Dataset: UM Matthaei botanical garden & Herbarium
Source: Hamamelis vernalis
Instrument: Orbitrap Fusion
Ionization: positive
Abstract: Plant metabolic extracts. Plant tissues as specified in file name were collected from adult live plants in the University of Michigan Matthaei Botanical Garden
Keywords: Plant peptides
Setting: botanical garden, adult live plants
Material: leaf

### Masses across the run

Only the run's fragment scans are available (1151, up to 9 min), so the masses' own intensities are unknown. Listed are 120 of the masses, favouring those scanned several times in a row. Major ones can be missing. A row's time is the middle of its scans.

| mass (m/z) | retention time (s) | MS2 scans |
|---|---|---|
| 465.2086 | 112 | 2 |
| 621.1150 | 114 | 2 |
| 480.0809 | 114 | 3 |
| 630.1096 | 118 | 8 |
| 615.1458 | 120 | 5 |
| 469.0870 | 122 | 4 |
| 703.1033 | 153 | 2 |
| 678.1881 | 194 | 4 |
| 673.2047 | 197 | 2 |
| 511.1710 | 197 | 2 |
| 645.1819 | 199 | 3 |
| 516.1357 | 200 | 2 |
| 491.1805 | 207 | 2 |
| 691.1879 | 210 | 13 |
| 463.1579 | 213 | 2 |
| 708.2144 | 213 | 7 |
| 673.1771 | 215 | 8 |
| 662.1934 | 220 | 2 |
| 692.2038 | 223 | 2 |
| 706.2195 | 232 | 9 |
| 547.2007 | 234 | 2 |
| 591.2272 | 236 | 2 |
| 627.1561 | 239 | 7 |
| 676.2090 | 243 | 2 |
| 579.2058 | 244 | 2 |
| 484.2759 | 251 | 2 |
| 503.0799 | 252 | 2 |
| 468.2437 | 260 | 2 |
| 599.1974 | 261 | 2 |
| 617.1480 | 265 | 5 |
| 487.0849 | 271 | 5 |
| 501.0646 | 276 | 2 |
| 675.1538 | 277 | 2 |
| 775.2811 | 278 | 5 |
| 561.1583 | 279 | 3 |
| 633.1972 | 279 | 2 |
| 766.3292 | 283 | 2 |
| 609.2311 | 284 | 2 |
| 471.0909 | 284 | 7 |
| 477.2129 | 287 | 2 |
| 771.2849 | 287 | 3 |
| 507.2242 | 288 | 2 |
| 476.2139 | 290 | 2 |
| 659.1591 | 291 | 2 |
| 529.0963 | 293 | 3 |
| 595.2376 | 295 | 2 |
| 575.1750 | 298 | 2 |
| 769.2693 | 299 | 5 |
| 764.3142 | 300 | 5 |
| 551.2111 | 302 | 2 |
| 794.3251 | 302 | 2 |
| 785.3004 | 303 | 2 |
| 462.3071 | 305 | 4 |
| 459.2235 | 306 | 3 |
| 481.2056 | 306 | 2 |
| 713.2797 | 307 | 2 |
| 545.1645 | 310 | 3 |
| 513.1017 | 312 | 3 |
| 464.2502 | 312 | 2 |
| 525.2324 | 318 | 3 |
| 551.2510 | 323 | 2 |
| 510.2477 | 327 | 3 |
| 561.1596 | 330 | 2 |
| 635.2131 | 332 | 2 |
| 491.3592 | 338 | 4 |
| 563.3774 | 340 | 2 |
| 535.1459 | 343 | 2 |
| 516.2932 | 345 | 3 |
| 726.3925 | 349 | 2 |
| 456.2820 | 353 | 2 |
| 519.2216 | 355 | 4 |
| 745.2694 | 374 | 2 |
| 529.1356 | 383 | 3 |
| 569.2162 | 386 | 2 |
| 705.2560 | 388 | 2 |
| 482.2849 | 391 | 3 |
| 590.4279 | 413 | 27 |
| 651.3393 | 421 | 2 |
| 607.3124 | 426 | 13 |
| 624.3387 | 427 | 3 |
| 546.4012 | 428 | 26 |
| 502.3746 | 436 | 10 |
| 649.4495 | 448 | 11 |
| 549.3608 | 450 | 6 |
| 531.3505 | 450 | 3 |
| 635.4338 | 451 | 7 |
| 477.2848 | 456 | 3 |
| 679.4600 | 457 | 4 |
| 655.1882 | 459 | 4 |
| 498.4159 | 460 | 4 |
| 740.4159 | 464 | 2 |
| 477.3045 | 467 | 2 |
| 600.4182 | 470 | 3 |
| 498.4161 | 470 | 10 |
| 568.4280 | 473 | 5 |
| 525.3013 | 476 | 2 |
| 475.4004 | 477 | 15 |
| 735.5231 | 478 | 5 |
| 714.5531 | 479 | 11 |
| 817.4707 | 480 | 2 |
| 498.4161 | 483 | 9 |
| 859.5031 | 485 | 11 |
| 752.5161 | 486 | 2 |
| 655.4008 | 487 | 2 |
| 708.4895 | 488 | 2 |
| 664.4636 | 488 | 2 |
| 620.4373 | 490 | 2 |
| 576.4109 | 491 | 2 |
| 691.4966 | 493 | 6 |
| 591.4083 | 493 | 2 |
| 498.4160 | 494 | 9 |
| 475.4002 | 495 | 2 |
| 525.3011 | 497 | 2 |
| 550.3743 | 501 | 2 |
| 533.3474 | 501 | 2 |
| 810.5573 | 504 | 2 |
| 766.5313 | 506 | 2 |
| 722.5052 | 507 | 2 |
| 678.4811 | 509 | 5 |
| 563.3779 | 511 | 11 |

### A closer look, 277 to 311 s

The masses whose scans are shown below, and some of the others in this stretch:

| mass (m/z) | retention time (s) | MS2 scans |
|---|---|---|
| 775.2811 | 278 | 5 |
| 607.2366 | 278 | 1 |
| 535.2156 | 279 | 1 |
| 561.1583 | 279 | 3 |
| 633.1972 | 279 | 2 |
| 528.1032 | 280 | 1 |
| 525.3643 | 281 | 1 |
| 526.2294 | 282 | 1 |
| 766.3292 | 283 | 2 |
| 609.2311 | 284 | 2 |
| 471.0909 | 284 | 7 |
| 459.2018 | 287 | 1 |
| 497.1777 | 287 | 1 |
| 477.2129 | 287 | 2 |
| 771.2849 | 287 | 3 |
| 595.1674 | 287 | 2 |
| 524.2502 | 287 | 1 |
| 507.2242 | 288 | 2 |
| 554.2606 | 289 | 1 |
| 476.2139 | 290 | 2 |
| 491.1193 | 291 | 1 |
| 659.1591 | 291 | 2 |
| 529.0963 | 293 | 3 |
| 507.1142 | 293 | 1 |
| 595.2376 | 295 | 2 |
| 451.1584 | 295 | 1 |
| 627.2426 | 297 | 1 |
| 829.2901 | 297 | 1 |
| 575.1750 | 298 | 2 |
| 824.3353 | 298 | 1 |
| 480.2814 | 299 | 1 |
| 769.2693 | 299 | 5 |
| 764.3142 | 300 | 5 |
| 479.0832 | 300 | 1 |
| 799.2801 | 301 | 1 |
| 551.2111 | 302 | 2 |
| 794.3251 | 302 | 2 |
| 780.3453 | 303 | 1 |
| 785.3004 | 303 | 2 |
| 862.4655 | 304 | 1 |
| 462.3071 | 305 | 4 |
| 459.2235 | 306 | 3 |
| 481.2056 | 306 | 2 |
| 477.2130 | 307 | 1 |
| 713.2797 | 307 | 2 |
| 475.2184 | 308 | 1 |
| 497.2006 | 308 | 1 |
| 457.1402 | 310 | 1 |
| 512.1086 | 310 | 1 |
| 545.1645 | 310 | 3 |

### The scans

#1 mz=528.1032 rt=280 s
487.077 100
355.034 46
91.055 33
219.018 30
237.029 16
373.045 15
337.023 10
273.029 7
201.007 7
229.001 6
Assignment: Low-mass fragments fit 91.055 C7H7+. Often a marker: 91.055 (benzyl or tropylium); isomers are possible. Ranked ion formulas (unconfirmed): C18H26NO15S+ 0.12.

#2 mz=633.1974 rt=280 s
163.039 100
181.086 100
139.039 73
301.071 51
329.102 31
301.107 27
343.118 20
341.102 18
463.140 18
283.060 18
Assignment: Likely formula C34H32O12 ([M+H]+, ion C34H33O12+).
Assigned peaks: 139.039 C7H7O3+; 163.039 C9H7O3+; 181.086 C10H13O3+; 283.060 C16H11O5+; 301.071 C16H13O6+; 301.107 C17H17O5+; 329.102 C18H17O6+; 341.102 C19H17O6+; 343.118 C19H19O6+; 463.140 C26H23O8+

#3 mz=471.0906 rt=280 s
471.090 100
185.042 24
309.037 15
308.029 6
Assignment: Kaempferol-3-O-glucoside, O=c1c(OC2OC(CO)C(O)C(O)C2O)c(-c2ccc(O)cc2)oc2cc(O)cc(O)c12 or a close isomer (C21H20O11, [M+Na]+). Likely class: Flavonoids.
Ranked candidates for C21H20O11 [M+Na]+: 0.41 Kaempferol-3-O-glucoside, O=c1c(OC2OC(CO)C(O)C(O)C2O)c(-c2ccc(O)cc2)oc2cc(O)cc(O)c12; 0.04 kaempferol 3-O-glucofuranoside, O=c1c(OC2OC(C(O)CO)C(O)C2O)c(-c2ccc(O)cc2)oc2cc(O)cc(O)c12; 0.55 none of these
Assigned peaks: 185.042 C6H10NaO5+; 308.029 C15H9NaO6+•; 309.037 C15H10NaO6+; 471.090 C21H20NaO11+ (precursor)

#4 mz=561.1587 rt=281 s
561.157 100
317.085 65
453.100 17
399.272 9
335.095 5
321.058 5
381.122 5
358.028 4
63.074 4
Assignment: Likely formula C25H30O13 ([M+Na]+, ion C25H30NaO13+). This scan alone may not settle the call.
Ranked candidates for C25H30O13 [M+Na]+: 0.14 O=C(OCc1ccccc1)c1c(O)cccc1OC1OC(COC2OCC(O)C(O)C2O)C(O)C(O)C1O (in silico); 0.07 O=C(OCc1ccccc1)c1c(O)cccc1OC1OC(COC2OCC(O)(CO)C2O)C(O)C(O)C1O; 0.79 none of these
Assigned peaks: 317.085 C11H18NaO9+; 321.058 C13H14NaO8+; 335.095 C11H20NaO10+; 561.157 C25H30NaO13+ (precursor)

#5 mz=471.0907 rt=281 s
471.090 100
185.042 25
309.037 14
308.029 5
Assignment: Kaempferol-3-O-glucoside, O=c1c(OC2OC(CO)C(O)C(O)C2O)c(-c2ccc(O)cc2)oc2cc(O)cc(O)c12 or a close isomer (C21H20O11, [M+Na]+). Likely class: Flavonoids.
Ranked candidates for C21H20O11 [M+Na]+: 0.41 Kaempferol-3-O-glucoside, O=c1c(OC2OC(CO)C(O)C(O)C2O)c(-c2ccc(O)cc2)oc2cc(O)cc(O)c12; 0.04 kaempferol 3-O-glucofuranoside, O=c1c(OC2OC(C(O)CO)C(O)C2O)c(-c2ccc(O)cc2)oc2cc(O)cc(O)c12; 0.55 none of these
Assigned peaks: 185.042 C6H10NaO5+; 308.029 C15H9NaO6+•; 309.037 C15H10NaO6+; 471.090 C21H20NaO11+ (precursor)

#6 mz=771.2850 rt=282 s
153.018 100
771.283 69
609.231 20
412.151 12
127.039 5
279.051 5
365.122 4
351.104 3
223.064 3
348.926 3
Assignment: Likely formula C37H48O16 ([M+Na]+, ion C37H48NaO16+).
Assigned peaks: 127.039 C6H7O3+; 153.018 C7H5O4+; 279.051 C13H11O7+; 365.122 C16H22NaO8+; 412.151 C21H25NaO7+•; 609.231 C31H38NaO11+; 771.283 C37H48NaO16+ (precursor)

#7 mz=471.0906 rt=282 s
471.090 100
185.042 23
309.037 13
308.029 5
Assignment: Kaempferol-3-O-glucoside, O=c1c(OC2OC(CO)C(O)C(O)C2O)c(-c2ccc(O)cc2)oc2cc(O)cc(O)c12 or a close isomer (C21H20O11, [M+Na]+). Likely class: Flavonoids.
Ranked candidates for C21H20O11 [M+Na]+: 0.41 Kaempferol-3-O-glucoside, O=c1c(OC2OC(CO)C(O)C(O)C2O)c(-c2ccc(O)cc2)oc2cc(O)cc(O)c12; 0.04 kaempferol 3-O-glucofuranoside, O=c1c(OC2OC(C(O)CO)C(O)C2O)c(-c2ccc(O)cc2)oc2cc(O)cc(O)c12; 0.55 none of these
Assigned peaks: 185.042 C6H10NaO5+; 308.029 C15H9NaO6+•; 309.037 C15H10NaO6+; 471.090 C21H20NaO11+ (precursor)

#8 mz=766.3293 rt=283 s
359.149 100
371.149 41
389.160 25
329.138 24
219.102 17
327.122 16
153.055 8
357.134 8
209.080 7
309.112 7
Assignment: Comes out with scan 6, and together they fit one molecule, C37H48O16, as [M+Na]+ there and [M+NH4]+ here. The ion is then C37H52NO16+.
Assigned peaks: 153.055 C8H9O3+; 219.102 C13H15O3+; 329.138 C19H21O5+; 357.134 C20H21O6+; 359.149 C20H23O6+; 371.149 C21H23O6+; 389.160 C21H25O7+

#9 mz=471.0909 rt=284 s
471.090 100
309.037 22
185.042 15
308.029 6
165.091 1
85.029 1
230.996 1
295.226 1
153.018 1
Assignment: Likely Kaempferol-3-O-glucoside, O=c1c(OC2OC(CO)C(O)C(O)C2O)c(-c2ccc(O)cc2)oc2cc(O)cc(O)c12 or a close isomer (C21H20O11, [M+Na]+). Likely class: Flavonoids.
Assigned peaks: 165.091 C10H13O2+; 185.042 C6H10NaO5+; 308.029 C15H9NaO6+•; 309.037 C15H10NaO6+; 471.090 C21H20NaO11+ (precursor)

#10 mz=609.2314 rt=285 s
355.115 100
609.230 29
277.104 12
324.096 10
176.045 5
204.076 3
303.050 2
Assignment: Likely formula C31H38O11 ([M+Na]+, ion C31H38NaO11+).
Assigned peaks: 277.104 C13H18NaO5+; 355.115 C18H20NaO6+; 609.230 C31H38NaO11+ (precursor)

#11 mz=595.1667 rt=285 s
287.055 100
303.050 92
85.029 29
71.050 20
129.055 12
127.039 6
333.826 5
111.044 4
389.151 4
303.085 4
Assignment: C27H30O15, [M+H]+: Quercetin-3,7-O-alpha-L-dirhamnopyranoside or an isomer (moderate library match). CC1OC(Oc2cc(O)c3c(=O)c(OC4OC(C)C(O)C(O)C4O)c(-c4ccc(O)c(O)c4)oc3c2)C(O)C(O)C1O. Belongs to Phenylpropanoids and polyketides > Flavonoids.
Assigned peaks: 71.050 C4H7O+; 85.029 C4H5O2+; 129.055 C6H9O3+; 287.055 C15H11O6+; 303.050 C15H11O7+

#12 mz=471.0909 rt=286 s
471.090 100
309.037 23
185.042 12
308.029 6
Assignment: Likely Kaempferol-3-O-glucoside, O=c1c(OC2OC(CO)C(O)C(O)C2O)c(-c2ccc(O)cc2)oc2cc(O)cc(O)c12 or a close isomer (C21H20O11, [M+Na]+). Likely class: Flavonoids.
Assigned peaks: 185.042 C6H10NaO5+; 308.029 C15H9NaO6+•; 309.037 C15H10NaO6+; 471.090 C21H20NaO11+ (precursor)

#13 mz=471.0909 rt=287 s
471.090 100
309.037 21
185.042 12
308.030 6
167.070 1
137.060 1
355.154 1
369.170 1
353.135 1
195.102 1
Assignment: Likely Kaempferol-3-O-glucoside, O=c1c(OC2OC(CO)C(O)C(O)C2O)c(-c2ccc(O)cc2)oc2cc(O)cc(O)c12 or a close isomer (C21H20O11, [M+Na]+). Likely class: Flavonoids.
Assigned peaks: 137.060 C8H9O2+; 167.070 C9H11O3+; 185.042 C6H10NaO5+; 308.030 C15H9NaO6+•; 309.037 C15H10NaO6+; 471.090 C21H20NaO11+ (precursor)

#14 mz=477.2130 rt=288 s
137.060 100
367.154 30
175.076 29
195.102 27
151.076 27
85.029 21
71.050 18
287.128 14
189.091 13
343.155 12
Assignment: Likely formula C25H32O9 ([M+H]+, ion C25H33O9+).
Assigned peaks: 71.050 C4H7O+; 85.029 C4H5O2+; 137.060 C8H9O2+; 151.076 C9H11O2+; 175.076 C11H11O2+; 189.091 C12H13O2+; 195.102 C11H15O3+; 287.128 C17H19O4+; 343.155 C20H23O5+; 367.154 C22H23O5+

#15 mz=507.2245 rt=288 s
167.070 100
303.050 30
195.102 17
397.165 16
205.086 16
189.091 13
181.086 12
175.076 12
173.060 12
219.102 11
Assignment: Likely formula C26H34O10 ([M+H]+, ion C26H35O10+).
Assigned peaks: 167.070 C9H11O3+; 173.060 C11H9O2+; 175.076 C11H11O2+; 181.086 C10H13O3+; 189.091 C12H13O2+; 195.102 C11H15O3+; 205.086 C12H13O3+; 219.102 C13H15O3+; 303.050 C15H11O7+; 397.165 C23H25O6+

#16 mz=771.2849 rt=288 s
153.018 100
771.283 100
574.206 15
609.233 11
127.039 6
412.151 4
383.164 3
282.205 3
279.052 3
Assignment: Likely formula C37H48O16 ([M+Na]+, ion C37H48NaO16+).
Assigned peaks: 127.039 C6H7O3+; 153.018 C7H5O4+; 609.233 C31H38NaO11+; 771.283 C37H48NaO16+ (precursor)

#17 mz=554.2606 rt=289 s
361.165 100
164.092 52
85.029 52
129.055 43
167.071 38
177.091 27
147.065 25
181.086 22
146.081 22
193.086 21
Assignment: The ion is C27H40NO11+. Likely class: 2-arylbenzofuran flavonoids.
Assigned peaks: 85.029 C4H5O2+; 129.055 C6H9O3+; 147.065 C6H11O4+; 164.092 C6H14NO4+; 167.071 C9H11O3+; 177.091 C11H13O2+; 181.086 C10H13O3+; 193.086 C11H13O3+; 361.165 C20H25O6+

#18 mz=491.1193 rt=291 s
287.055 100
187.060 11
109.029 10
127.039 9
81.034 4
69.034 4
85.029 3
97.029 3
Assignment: Level 3: C23H22O12 | [M+H]+ | kaempferol-O-acetylhexoside or isomer | CC(=O)OCC1OC(Oc2c(-c3ccc(O)cc3)oc3cc(O)cc(O)c3c2=O)C(O)C(O)C1O.
Assigned peaks: 109.029 C6H5O2+; 127.039 C6H7O3+; 187.060 C8H11O5+; 287.055 C15H11O6+

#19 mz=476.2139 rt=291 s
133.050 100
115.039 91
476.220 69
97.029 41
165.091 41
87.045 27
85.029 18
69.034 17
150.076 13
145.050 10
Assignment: Level 3: related to the [M+NH4]+ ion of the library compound, CC(C)=CCc1cc(OC2OC(COC3OCC(O)(CO)C3O)C(O)C(O)C2O)ccc1O, with -CH2 (-14.0157 Da). 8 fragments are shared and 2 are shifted. So [M+NH4]+ of C21H30O11. The link is tentative.
Assigned peaks: 69.034 C4H5O+; 85.029 C4H5O2+; 87.045 C4H7O2+; 97.029 C5H5O2+; 115.039 C5H7O3+; 133.050 C5H9O4+; 145.050 C6H9O4+; 150.076 C5H12NO4+; 165.091 C10H13O2+

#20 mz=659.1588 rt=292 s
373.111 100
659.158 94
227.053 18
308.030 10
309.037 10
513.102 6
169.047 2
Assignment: Likely formula C29H32O16 ([M+Na]+, ion C29H32NaO16+). Likely class: Flavonoids.
Ranked candidates for C29H32O16 [M+Na]+: 0.10 CC(=O)OCC1OC(Oc2c(-c3ccc(O)cc3)oc3cc(O)cc(O)c3c2=O)C(OC2OC(C)C(O)C(O)C2O)C(O)C1O (in silico); 0.90 none of these
Assigned peaks: 227.053 C8H12NaO6+; 308.030 C15H9NaO6+•; 309.037 C15H10NaO6+; 373.111 C14H22NaO10+; 513.102 C23H22NaO12+; 659.158 C29H32NaO16+ (precursor)

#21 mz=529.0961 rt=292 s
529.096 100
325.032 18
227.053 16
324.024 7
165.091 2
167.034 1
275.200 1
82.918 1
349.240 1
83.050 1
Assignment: [M+Na]+ of C23H22O13; a weak lead is Quercetin-3-O-glucosyl-6''-acetate, CC(=O)OCC1OC(Oc2c(-c3ccc(O)c(O)c3)oc3cc(O)cc(O)c3c2=O)C(O)C(O)C1O or something close to it. Likely class: Flavonoids.
Assigned peaks: 83.050 C5H7O+; 165.091 C10H13O2+; 167.034 C8H7O4+; 227.053 C8H12NaO6+; 324.024 C15H9NaO7+•; 325.032 C15H10NaO7+; 529.096 C23H22NaO13+ (precursor)

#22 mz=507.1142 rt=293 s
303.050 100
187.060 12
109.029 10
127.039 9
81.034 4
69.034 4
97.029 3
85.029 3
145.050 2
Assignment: Elutes with scan 21, and the two masses fit one molecule, C23H22O13, as [M+Na]+ there and [M+H]+ here. [M+H]+, C23H22O13, CC(=O)OCC1OC(Oc2c(-c3ccc(O)c(O)c3)oc3cc(O)cc(O)c3c2=O)C(O)C(O)C1O, Quercetin-3-O-glucosyl-6''-acetate [level 2] Stereochemistry is not determined.
Assigned peaks: 81.034 C5H5O+; 109.029 C6H5O2+; 127.039 C6H7O3+; 187.060 C8H11O5+; 303.050 C15H11O7+

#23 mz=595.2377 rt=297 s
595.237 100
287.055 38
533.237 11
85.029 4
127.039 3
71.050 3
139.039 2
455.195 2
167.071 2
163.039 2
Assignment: Ion formula probably C29H39O13+. This scan alone may not settle the call.
Assigned peaks: 71.050 C4H7O+; 85.029 C4H5O2+; 127.039 C6H7O3+; 139.039 C7H7O3+; 163.039 C9H7O3+; 167.071 C9H11O3+; 287.055 C15H11O6+; 455.195 C22H31O10+; 595.237 C29H39O13+ (precursor)

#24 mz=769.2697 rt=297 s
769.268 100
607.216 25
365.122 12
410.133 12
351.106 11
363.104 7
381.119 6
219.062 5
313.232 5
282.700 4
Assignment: Likely formula C37H46O16 ([M+Na]+, ion C37H46NaO16+).
Ranked candidates for C37H46O16 [M+Na]+: 0.14 COc1cc(C2OCC3C(c4cc(OC)c(OC(CO)C(O)c5ccc(OC6OC(CO)C(O)C(O)C6O)c(OC)c5)c(OC)c4)OCC23)ccc1O (in silico); 0.04 COc1cc(C2OC(c3cc(OC)c(OC(CO)C(O)c4ccc(OC5OC(CO)C(O)C(O)C5O)c(OC)c4)c(OC)c3)C3COCC23)ccc1O; 0.82 none of these
Assigned peaks: 351.106 C15H20NaO8+; 363.104 C25H15O3+; 365.122 C16H22NaO8+; 381.119 C18H21O9+; 410.133 C30H18O2+•; 607.216 C31H36NaO11+; 769.268 C37H46NaO16+ (precursor)

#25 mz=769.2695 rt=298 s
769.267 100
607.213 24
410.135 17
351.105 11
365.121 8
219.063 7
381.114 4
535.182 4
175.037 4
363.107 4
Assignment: Likely formula C37H46O16 ([M+Na]+, ion C37H46NaO16+).
Ranked candidates for C37H46O16 [M+Na]+: 0.14 COc1cc(C2OCC3C(c4cc(OC)c(OC(CO)C(O)c5ccc(OC6OC(CO)C(O)C(O)C6O)c(OC)c5)c(OC)c4)OCC23)ccc1O (in silico); 0.04 COc1cc(C2OC(c3cc(OC)c(OC(CO)C(O)c4ccc(OC5OC(CO)C(O)C(O)C5O)c(OC)c4)c(OC)c3)C3COCC23)ccc1O; 0.82 none of these
Assigned peaks: 175.037 C8H8NaO3+; 219.063 C10H12NaO4+; 351.105 C15H20NaO8+; 363.107 C16H20NaO8+; 365.121 C16H22NaO8+; 381.114 C25H17O4+; 410.135 C21H23NaO7+•; 769.267 C37H46NaO16+ (precursor)

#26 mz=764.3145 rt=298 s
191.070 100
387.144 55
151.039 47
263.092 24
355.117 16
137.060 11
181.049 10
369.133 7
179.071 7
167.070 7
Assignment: Appears at about the same time as scan 24, and together they fit one molecule, C37H46O16, as [M+Na]+ there and [M+NH4]+ here. [M+NH4]+ of C37H46O16; a weak lead is COc1cc(C2OC(c3cc(OC)c(OC(CO)C(O)c4ccc(OC5OC(CO)C(O)C(O)C5O)c(OC)c4)c(OC)c3)C3COCC23)ccc1O or something close to it. Likely class: Lignan glycosides.
Assigned peaks: 137.060 C8H9O2+; 151.039 C8H7O3+; 167.070 C9H11O3+; 179.071 C10H11O3+; 191.070 C11H11O3+; 263.092 C14H15O5+; 369.133 C21H21O6+; 387.144 C21H23O7+

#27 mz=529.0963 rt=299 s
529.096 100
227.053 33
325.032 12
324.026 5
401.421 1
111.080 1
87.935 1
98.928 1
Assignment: Comes out with scan 22, and together they fit one molecule, C23H22O13, as [M+H]+ there and [M+Na]+ here. [M+Na]+ of C23H22O13; a weak lead is Quercetin-3-O-glucosyl-6''-acetate, CC(=O)OCC1OC(Oc2c(-c3ccc(O)c(O)c3)oc3cc(O)cc(O)c3c2=O)C(O)C(O)C1O or something close to it. Likely class: Flavonoids.
Assigned peaks: 227.053 C8H12NaO6+; 324.026 C15H9NaO7+•; 325.032 C15H10NaO7+; 529.096 C23H22NaO13+ (precursor)

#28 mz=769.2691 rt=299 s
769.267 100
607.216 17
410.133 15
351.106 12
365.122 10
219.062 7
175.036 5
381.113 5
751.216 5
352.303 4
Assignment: Appears at about the same time as scan 26, and the two masses fit one molecule, C37H46O16, as [M+NH4]+ there and [M+Na]+ here. So this ion is probably C37H46NaO16+.
Ranked candidates for C37H46O16 [M+Na]+: 0.14 COc1cc(C2OCC3C(c4cc(OC)c(OC(CO)C(O)c5ccc(OC6OC(CO)C(O)C(O)C6O)c(OC)c5)c(OC)c4)OCC23)ccc1O (in silico); 0.04 COc1cc(C2OC(c3cc(OC)c(OC(CO)C(O)c4ccc(OC5OC(CO)C(O)C(O)C5O)c(OC)c4)c(OC)c3)C3COCC23)ccc1O; 0.82 none of these
Assigned peaks: 175.036 C8H8NaO3+; 351.106 C15H20NaO8+; 365.122 C16H22NaO8+; 381.113 C25H17O4+; 607.216 C31H36NaO11+; 769.267 C37H46NaO16+ (precursor)

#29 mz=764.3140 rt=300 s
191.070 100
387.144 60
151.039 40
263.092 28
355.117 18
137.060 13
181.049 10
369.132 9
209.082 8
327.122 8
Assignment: Comes out with scan 24, and together they fit one molecule, C37H46O16, as [M+Na]+ there and [M+NH4]+ here. [M+NH4]+ of C37H46O16; a weak lead is COc1cc(C2OC(c3cc(OC)c(OC(CO)C(O)c4ccc(OC5OC(CO)C(O)C(O)C5O)c(OC)c4)c(OC)c3)C3COCC23)ccc1O or something close to it. Likely class: Lignan glycosides.
Assigned peaks: 137.060 C8H9O2+; 151.039 C8H7O3+; 181.049 C9H9O4+; 191.070 C11H11O3+; 209.082 C11H13O4+; 263.092 C14H15O5+; 327.122 C19H19O5+; 387.144 C21H23O7+

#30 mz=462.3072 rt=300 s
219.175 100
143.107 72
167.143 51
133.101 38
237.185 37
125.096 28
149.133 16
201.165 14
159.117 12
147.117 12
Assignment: Likely formula C23H40O8 ([M+NH4]+, ion C23H44NO8+).
Assigned peaks: 125.096 C8H13O+; 133.101 C10H13+; 143.107 C8H15O2+; 147.117 C11H15+; 149.133 C11H17+; 159.117 C12H15+; 167.143 C11H19O+; 201.165 C15H21+; 219.175 C15H23O+; 237.185 C15H25O2+

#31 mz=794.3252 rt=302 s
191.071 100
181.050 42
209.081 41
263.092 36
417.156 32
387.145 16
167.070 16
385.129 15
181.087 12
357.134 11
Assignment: Likely formula C38H48O17 ([M+NH4]+, ion C38H52NO17+). Likely class: Lignan glycosides.
Assigned peaks: 167.070 C9H11O3+; 181.050 C9H9O4+; 181.087 C10H13O3+; 191.071 C11H11O3+; 209.081 C11H13O4+; 263.092 C14H15O5+; 357.134 C20H21O6+; 385.129 C21H21O7+; 387.145 C21H23O7+; 417.156 C22H25O8+

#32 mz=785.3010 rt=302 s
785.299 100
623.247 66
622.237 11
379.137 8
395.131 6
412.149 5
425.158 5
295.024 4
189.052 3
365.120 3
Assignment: Likely formula C38H50O16 ([M+Na]+, ion C38H50NaO16+). Another ion of the same compound would help confirm this.
Assigned peaks: 189.052 C9H10NaO3+; 365.120 C16H22NaO8+; 379.137 C17H24NaO8+; 395.131 C26H19O4+; 425.158 C22H26NaO7+; 622.237 C32H39NaO11+•; 623.247 C32H40NaO11+; 785.299 C38H50NaO16+ (precursor)

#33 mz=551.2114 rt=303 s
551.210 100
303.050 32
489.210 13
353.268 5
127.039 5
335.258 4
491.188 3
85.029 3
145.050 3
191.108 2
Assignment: Ion formula probably C25H36NaO12+.
Ranked candidates for C25H36O12 [M+Na]+: 0.16 salvinicin A, COC(=O)C1CC(OC(C)=O)C(=O)C2C1(C)CCC1C(=O)OC(C3(O)C(OC)OC(OC)C3O)CC12C; 0.84 none of these
Assigned peaks: 85.029 C4H5O2+; 127.039 C6H7O3+; 145.050 C6H9O4+; 191.108 C12H15O2+; 303.050 C15H11O7+; 489.210 C24H34NaO9+; 551.210 C25H36NaO12+ (precursor)

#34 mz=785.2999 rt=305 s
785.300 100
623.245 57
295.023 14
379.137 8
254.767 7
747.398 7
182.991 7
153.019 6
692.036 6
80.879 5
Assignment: Likely formula C38H50O16 ([M+Na]+, ion C38H50NaO16+). Another ion of the same compound would help confirm this.
Assigned peaks: 153.019 C7H5O4+; 182.991 C5H4NaO6+; 379.137 C17H24NaO8+; 623.245 C32H40NaO11+; 785.300 C38H50NaO16+ (precursor)

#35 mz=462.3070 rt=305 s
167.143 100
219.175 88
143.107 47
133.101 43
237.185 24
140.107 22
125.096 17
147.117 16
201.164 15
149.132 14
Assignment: Ion formula probably C23H44NO8+.
Assigned peaks: 125.096 C8H13O+; 133.101 C10H13+; 143.107 C8H15O2+; 147.117 C11H15+; 149.132 C11H17+; 167.143 C11H19O+; 201.164 C15H21+; 219.175 C15H23O+; 237.185 C15H25O2+

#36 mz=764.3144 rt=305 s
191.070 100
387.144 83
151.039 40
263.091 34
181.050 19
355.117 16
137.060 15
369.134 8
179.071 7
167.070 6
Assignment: Comes out with scan 24, and the two masses fit one molecule, C37H46O16, as [M+Na]+ there and [M+NH4]+ here. [M+NH4]+ of C37H46O16; a weak lead is COc1cc(C2OC(c3cc(OC)c(OC(CO)C(O)c4ccc(OC5OC(CO)C(O)C(O)C5O)c(OC)c4)c(OC)c3)C3COCC23)ccc1O or something close to it. Likely class: Lignan glycosides.
Assigned peaks: 137.060 C8H9O2+; 151.039 C8H7O3+; 179.071 C10H11O3+; 181.050 C9H9O4+; 191.070 C11H11O3+; 263.091 C14H15O5+; 369.134 C21H21O6+; 387.144 C21H23O7+

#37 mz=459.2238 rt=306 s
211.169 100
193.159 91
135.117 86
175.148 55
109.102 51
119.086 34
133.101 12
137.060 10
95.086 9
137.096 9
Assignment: [M+H]+ of C22H34O10; a weak lead is CC1=CC(=O)CC(C)(C)C1CCC(C)OC1OC(COC(=O)CC(=O)O)C(O)C(O)C1O or something close to it.
Assigned peaks: 95.086 C7H11+; 109.102 C8H13+; 119.086 C9H11+; 133.101 C10H13+; 135.117 C10H15+; 137.060 C8H9O2+; 137.096 C9H13O+; 175.148 C13H19+; 193.159 C13H21O+; 211.169 C13H23O2+

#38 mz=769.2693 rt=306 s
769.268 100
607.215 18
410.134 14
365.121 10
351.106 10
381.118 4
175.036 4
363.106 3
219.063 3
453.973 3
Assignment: Elutes with scan 26, and the two masses fit one molecule, C37H46O16, as [M+NH4]+ there and [M+Na]+ here. That would make the ion C37H46NaO16+.
Ranked candidates for C37H46O16 [M+Na]+: 0.14 COc1cc(C2OCC3C(c4cc(OC)c(OC(CO)C(O)c5ccc(OC6OC(CO)C(O)C(O)C6O)c(OC)c5)c(OC)c4)OCC23)ccc1O (in silico); 0.04 COc1cc(C2OC(c3cc(OC)c(OC(CO)C(O)c4ccc(OC5OC(CO)C(O)C(O)C5O)c(OC)c4)c(OC)c3)C3COCC23)ccc1O; 0.82 none of these
Assigned peaks: 219.063 C10H12NaO4+; 351.106 C15H20NaO8+; 363.106 C16H20NaO8+; 365.121 C16H22NaO8+; 410.134 C21H23NaO7+•; 607.215 C31H36NaO11+; 769.268 C37H46NaO16+ (precursor)

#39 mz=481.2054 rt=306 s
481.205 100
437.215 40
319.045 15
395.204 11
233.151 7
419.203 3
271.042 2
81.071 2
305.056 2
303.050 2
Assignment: Comes out with scan 37, and the two masses fit one molecule, C22H34O10, as [M+H]+ there and [M+Na]+ here. That would make the ion C22H34NaO10+.
Ranked candidates for C22H34O10 [M+Na]+: 0.35 CC1=CC(=O)CC(C)(C)C1CCC(C)OC1OC(COC(=O)CC(=O)O)C(O)C(O)C1O; 0.65 none of these
Assigned peaks: 81.071 C6H9+; 233.151 C13H22NaO2+; 271.042 C9H12NaO8+; 395.204 C19H32NaO7+; 437.215 C21H34NaO8+; 481.205 C22H34NaO10+ (precursor)

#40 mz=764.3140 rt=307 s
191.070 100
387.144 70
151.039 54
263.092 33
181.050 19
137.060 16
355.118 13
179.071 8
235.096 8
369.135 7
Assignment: Elutes with scan 24, and the two masses fit one molecule, C37H46O16, as [M+Na]+ there and [M+NH4]+ here. [M+NH4]+ of C37H46O16; a weak lead is COc1cc(C2OC(c3cc(OC)c(OC(CO)C(O)c4ccc(OC5OC(CO)C(O)C(O)C5O)c(OC)c4)c(OC)c3)C3COCC23)ccc1O or something close to it. Likely class: Lignan glycosides.
Assigned peaks: 137.060 C8H9O2+; 151.039 C8H7O3+; 179.071 C10H11O3+; 181.050 C9H9O4+; 191.070 C11H11O3+; 235.096 C13H15O4+; 263.092 C14H15O5+; 355.118 C20H19O6+; 369.135 C21H21O6+; 387.144 C21H23O7+

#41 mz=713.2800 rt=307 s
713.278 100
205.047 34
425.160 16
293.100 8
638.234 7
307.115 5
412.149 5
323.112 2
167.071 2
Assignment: Likely formula C35H46O14 ([M+Na]+, ion C35H46NaO14+).
Assigned peaks: 167.071 C9H11O3+; 205.047 C9H10NaO4+; 293.100 C13H18NaO6+; 307.115 C14H20NaO6+; 323.112 C14H20NaO7+; 412.149 C21H25NaO7+•; 638.234 C32H39NaO12+•; 713.278 C35H46NaO14+ (precursor)

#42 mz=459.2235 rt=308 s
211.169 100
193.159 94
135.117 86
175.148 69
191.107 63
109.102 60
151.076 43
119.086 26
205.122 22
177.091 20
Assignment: [M+H]+ of C22H34O10; a weak lead is CC1=CC(=O)CC(C)(C)C1CCC(C)OC1OC(COC(=O)CC(=O)O)C(O)C(O)C1O or something close to it. Likely class: Fatty Acyls.
Assigned peaks: 109.102 C8H13+; 119.086 C9H11+; 135.117 C10H15+; 151.076 C9H11O2+; 175.148 C13H19+; 177.091 C11H13O2+; 191.107 C12H15O2+; 193.159 C13H21O+; 205.122 C13H17O2+; 211.169 C13H23O2+

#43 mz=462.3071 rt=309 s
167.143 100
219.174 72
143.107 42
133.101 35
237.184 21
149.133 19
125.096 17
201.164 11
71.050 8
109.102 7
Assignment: Likely formula C23H40O8 ([M+NH4]+, ion C23H44NO8+).
Assigned peaks: 71.050 C4H7O+; 109.102 C8H13+; 125.096 C8H13O+; 133.101 C10H13+; 143.107 C8H15O2+; 149.133 C11H17+; 167.143 C11H19O+; 201.164 C15H21+; 219.174 C15H23O+

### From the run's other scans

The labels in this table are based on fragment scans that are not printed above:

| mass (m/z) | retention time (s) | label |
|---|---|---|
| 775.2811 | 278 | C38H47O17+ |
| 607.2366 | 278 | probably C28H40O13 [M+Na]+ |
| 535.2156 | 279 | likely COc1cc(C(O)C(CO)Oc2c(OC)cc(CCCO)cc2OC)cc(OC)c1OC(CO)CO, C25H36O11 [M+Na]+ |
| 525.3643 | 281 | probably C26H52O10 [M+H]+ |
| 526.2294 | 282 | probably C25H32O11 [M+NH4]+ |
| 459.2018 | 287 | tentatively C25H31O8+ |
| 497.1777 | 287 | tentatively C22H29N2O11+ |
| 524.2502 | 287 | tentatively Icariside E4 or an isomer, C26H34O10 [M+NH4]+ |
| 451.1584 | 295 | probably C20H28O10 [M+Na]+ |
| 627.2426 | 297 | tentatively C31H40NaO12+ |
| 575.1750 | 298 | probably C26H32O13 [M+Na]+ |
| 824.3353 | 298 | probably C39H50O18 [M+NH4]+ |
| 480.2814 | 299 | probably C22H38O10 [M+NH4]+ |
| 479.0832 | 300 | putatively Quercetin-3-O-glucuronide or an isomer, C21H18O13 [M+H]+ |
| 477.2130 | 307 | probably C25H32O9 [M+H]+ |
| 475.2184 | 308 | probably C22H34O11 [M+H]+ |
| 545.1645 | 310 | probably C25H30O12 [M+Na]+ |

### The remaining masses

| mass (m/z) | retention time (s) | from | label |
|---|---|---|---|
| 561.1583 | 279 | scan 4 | probably C25H30O13 [M+Na]+ |
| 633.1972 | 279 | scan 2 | probably C34H32O12 [M+H]+ |
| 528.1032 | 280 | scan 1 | no label |
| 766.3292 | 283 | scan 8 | probably C37H48O16 [M+NH4]+ |
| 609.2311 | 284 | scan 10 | probably C31H38O11 [M+Na]+ |
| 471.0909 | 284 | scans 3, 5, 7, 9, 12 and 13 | Kaempferol-3-O-glucoside or an isomer, C21H20O11 [M+Na]+ |
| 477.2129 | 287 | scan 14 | probably C25H32O9 [M+H]+ |
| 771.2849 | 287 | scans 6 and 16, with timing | probably [M+Na]+ of the molecule that gives 766.3292 (C37H48O16) |
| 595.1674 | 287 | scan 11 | tentatively Quercetin-3,7-O-alpha-L-dirhamnopyranoside or an isomer, C27H30O15 [M+H]+ |
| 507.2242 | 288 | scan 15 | probably C26H34O10 [M+H]+ |
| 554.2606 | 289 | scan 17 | C27H40NO11+ |
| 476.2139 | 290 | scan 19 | probably C21H30O11 [M+NH4]+ |
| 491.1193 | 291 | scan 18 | tentatively kaempferol-O-acetylhexoside or an isomer, C23H22O12 [M+H]+ |
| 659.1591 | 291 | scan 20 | probably C29H32O16 [M+Na]+ |
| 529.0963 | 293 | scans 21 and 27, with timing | probably [M+Na]+ of the molecule that gives 507.1142 (putatively Quercetin-3-O-glucosyl-6''-acetate or an isomer) |
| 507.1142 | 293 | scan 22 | putatively Quercetin-3-O-glucosyl-6''-acetate or an isomer, C23H22O13 [M+H]+ |
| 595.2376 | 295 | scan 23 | tentatively C29H39O13+ |
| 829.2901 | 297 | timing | probably [M+Na]+ of the molecule that gives 824.3353 (C39H50O18) |
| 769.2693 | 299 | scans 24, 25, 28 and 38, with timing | probably [M+Na]+ of the molecule that gives 764.3142 (C37H46O16) |
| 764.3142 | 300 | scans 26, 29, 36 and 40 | tentatively COc1cc(C2OC(c3cc(OC)c(OC(CO)C(O)c4ccc(OC5OC(CO)C(O)C(O)C5O)c(OC)c4)c(OC)c3)C3COCC23)ccc1O or an isomer, C37H46O16 [M+NH4]+ |
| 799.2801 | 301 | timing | probably [M+Na]+ of the molecule that gives 794.3251 (C38H48O17) |
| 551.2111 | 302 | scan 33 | tentatively C25H36NaO12+ |
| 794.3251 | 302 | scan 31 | probably C38H48O17 [M+NH4]+ |
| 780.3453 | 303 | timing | probably [M+NH4]+ of the molecule that gives 785.3004 (C38H50O16) |
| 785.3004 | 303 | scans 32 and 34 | probably C38H50O16 [M+Na]+ |
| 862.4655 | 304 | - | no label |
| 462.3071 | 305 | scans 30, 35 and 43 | probably C23H40O8 [M+NH4]+ |
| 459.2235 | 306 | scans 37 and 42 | tentatively CC1=CC(=O)CC(C)(C)C1CCC(C)OC1OC(COC(=O)CC(=O)O)C(O)C(O)C1O or an isomer, C22H34O10 [M+H]+ |
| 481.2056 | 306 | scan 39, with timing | probably [M+Na]+ of the molecule that gives 459.2235 (C22H34O10) |
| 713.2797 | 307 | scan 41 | probably C35H46O14 [M+Na]+ |
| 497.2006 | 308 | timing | probably [M+Na]+ of the molecule that gives 475.2184 (C22H34O11) |
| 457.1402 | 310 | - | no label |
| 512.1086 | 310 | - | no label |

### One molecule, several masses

- At 283 s, 2 masses probably come from one molecule, C37H48O16: 766.3292 [M+NH4]+ and 771.2849 [M+Na]+.
- At 293 s, 2 masses probably come from one molecule, putatively Quercetin-3-O-glucosyl-6''-acetate or an isomer (C23H22O13): 507.1142 [M+H]+ and 529.0963 [M+Na]+.
- At 298 s, 2 masses probably come from one molecule, C39H50O18: 824.3353 [M+NH4]+ and 829.2901 [M+Na]+.
- At 300 s, 2 masses probably come from one molecule, tentatively COc1cc(C2OC(c3cc(OC)c(OC(CO)C(O)c4ccc(OC5OC(CO)C(O)C(O)C5O)c(OC)c4)c(OC)c3)C3COCC23)ccc1O or an isomer (C37H46O16): 764.3142 [M+NH4]+ and 769.2693 [M+Na]+.
- At 302 s, 2 masses probably come from one molecule, C38H48O17: 794.3251 [M+NH4]+ and 799.2801 [M+Na]+.
- At 303 s, 2 masses probably come from one molecule, C38H50O16: 785.3004 [M+Na]+ and 780.3453 [M+NH4]+.
- At 306 s, 2 masses probably come from one molecule, tentatively CC1=CC(=O)CC(C)(C)C1CCC(C)OC1OC(COC(=O)CC(=O)O)C(O)C(O)C1O or an isomer (C22H34O10): 459.2235 [M+H]+ and 481.2056 [M+Na]+.
- At 308 s, 2 masses probably come from one molecule, C22H34O11: 475.2184 [M+H]+ and 497.2006 [M+Na]+.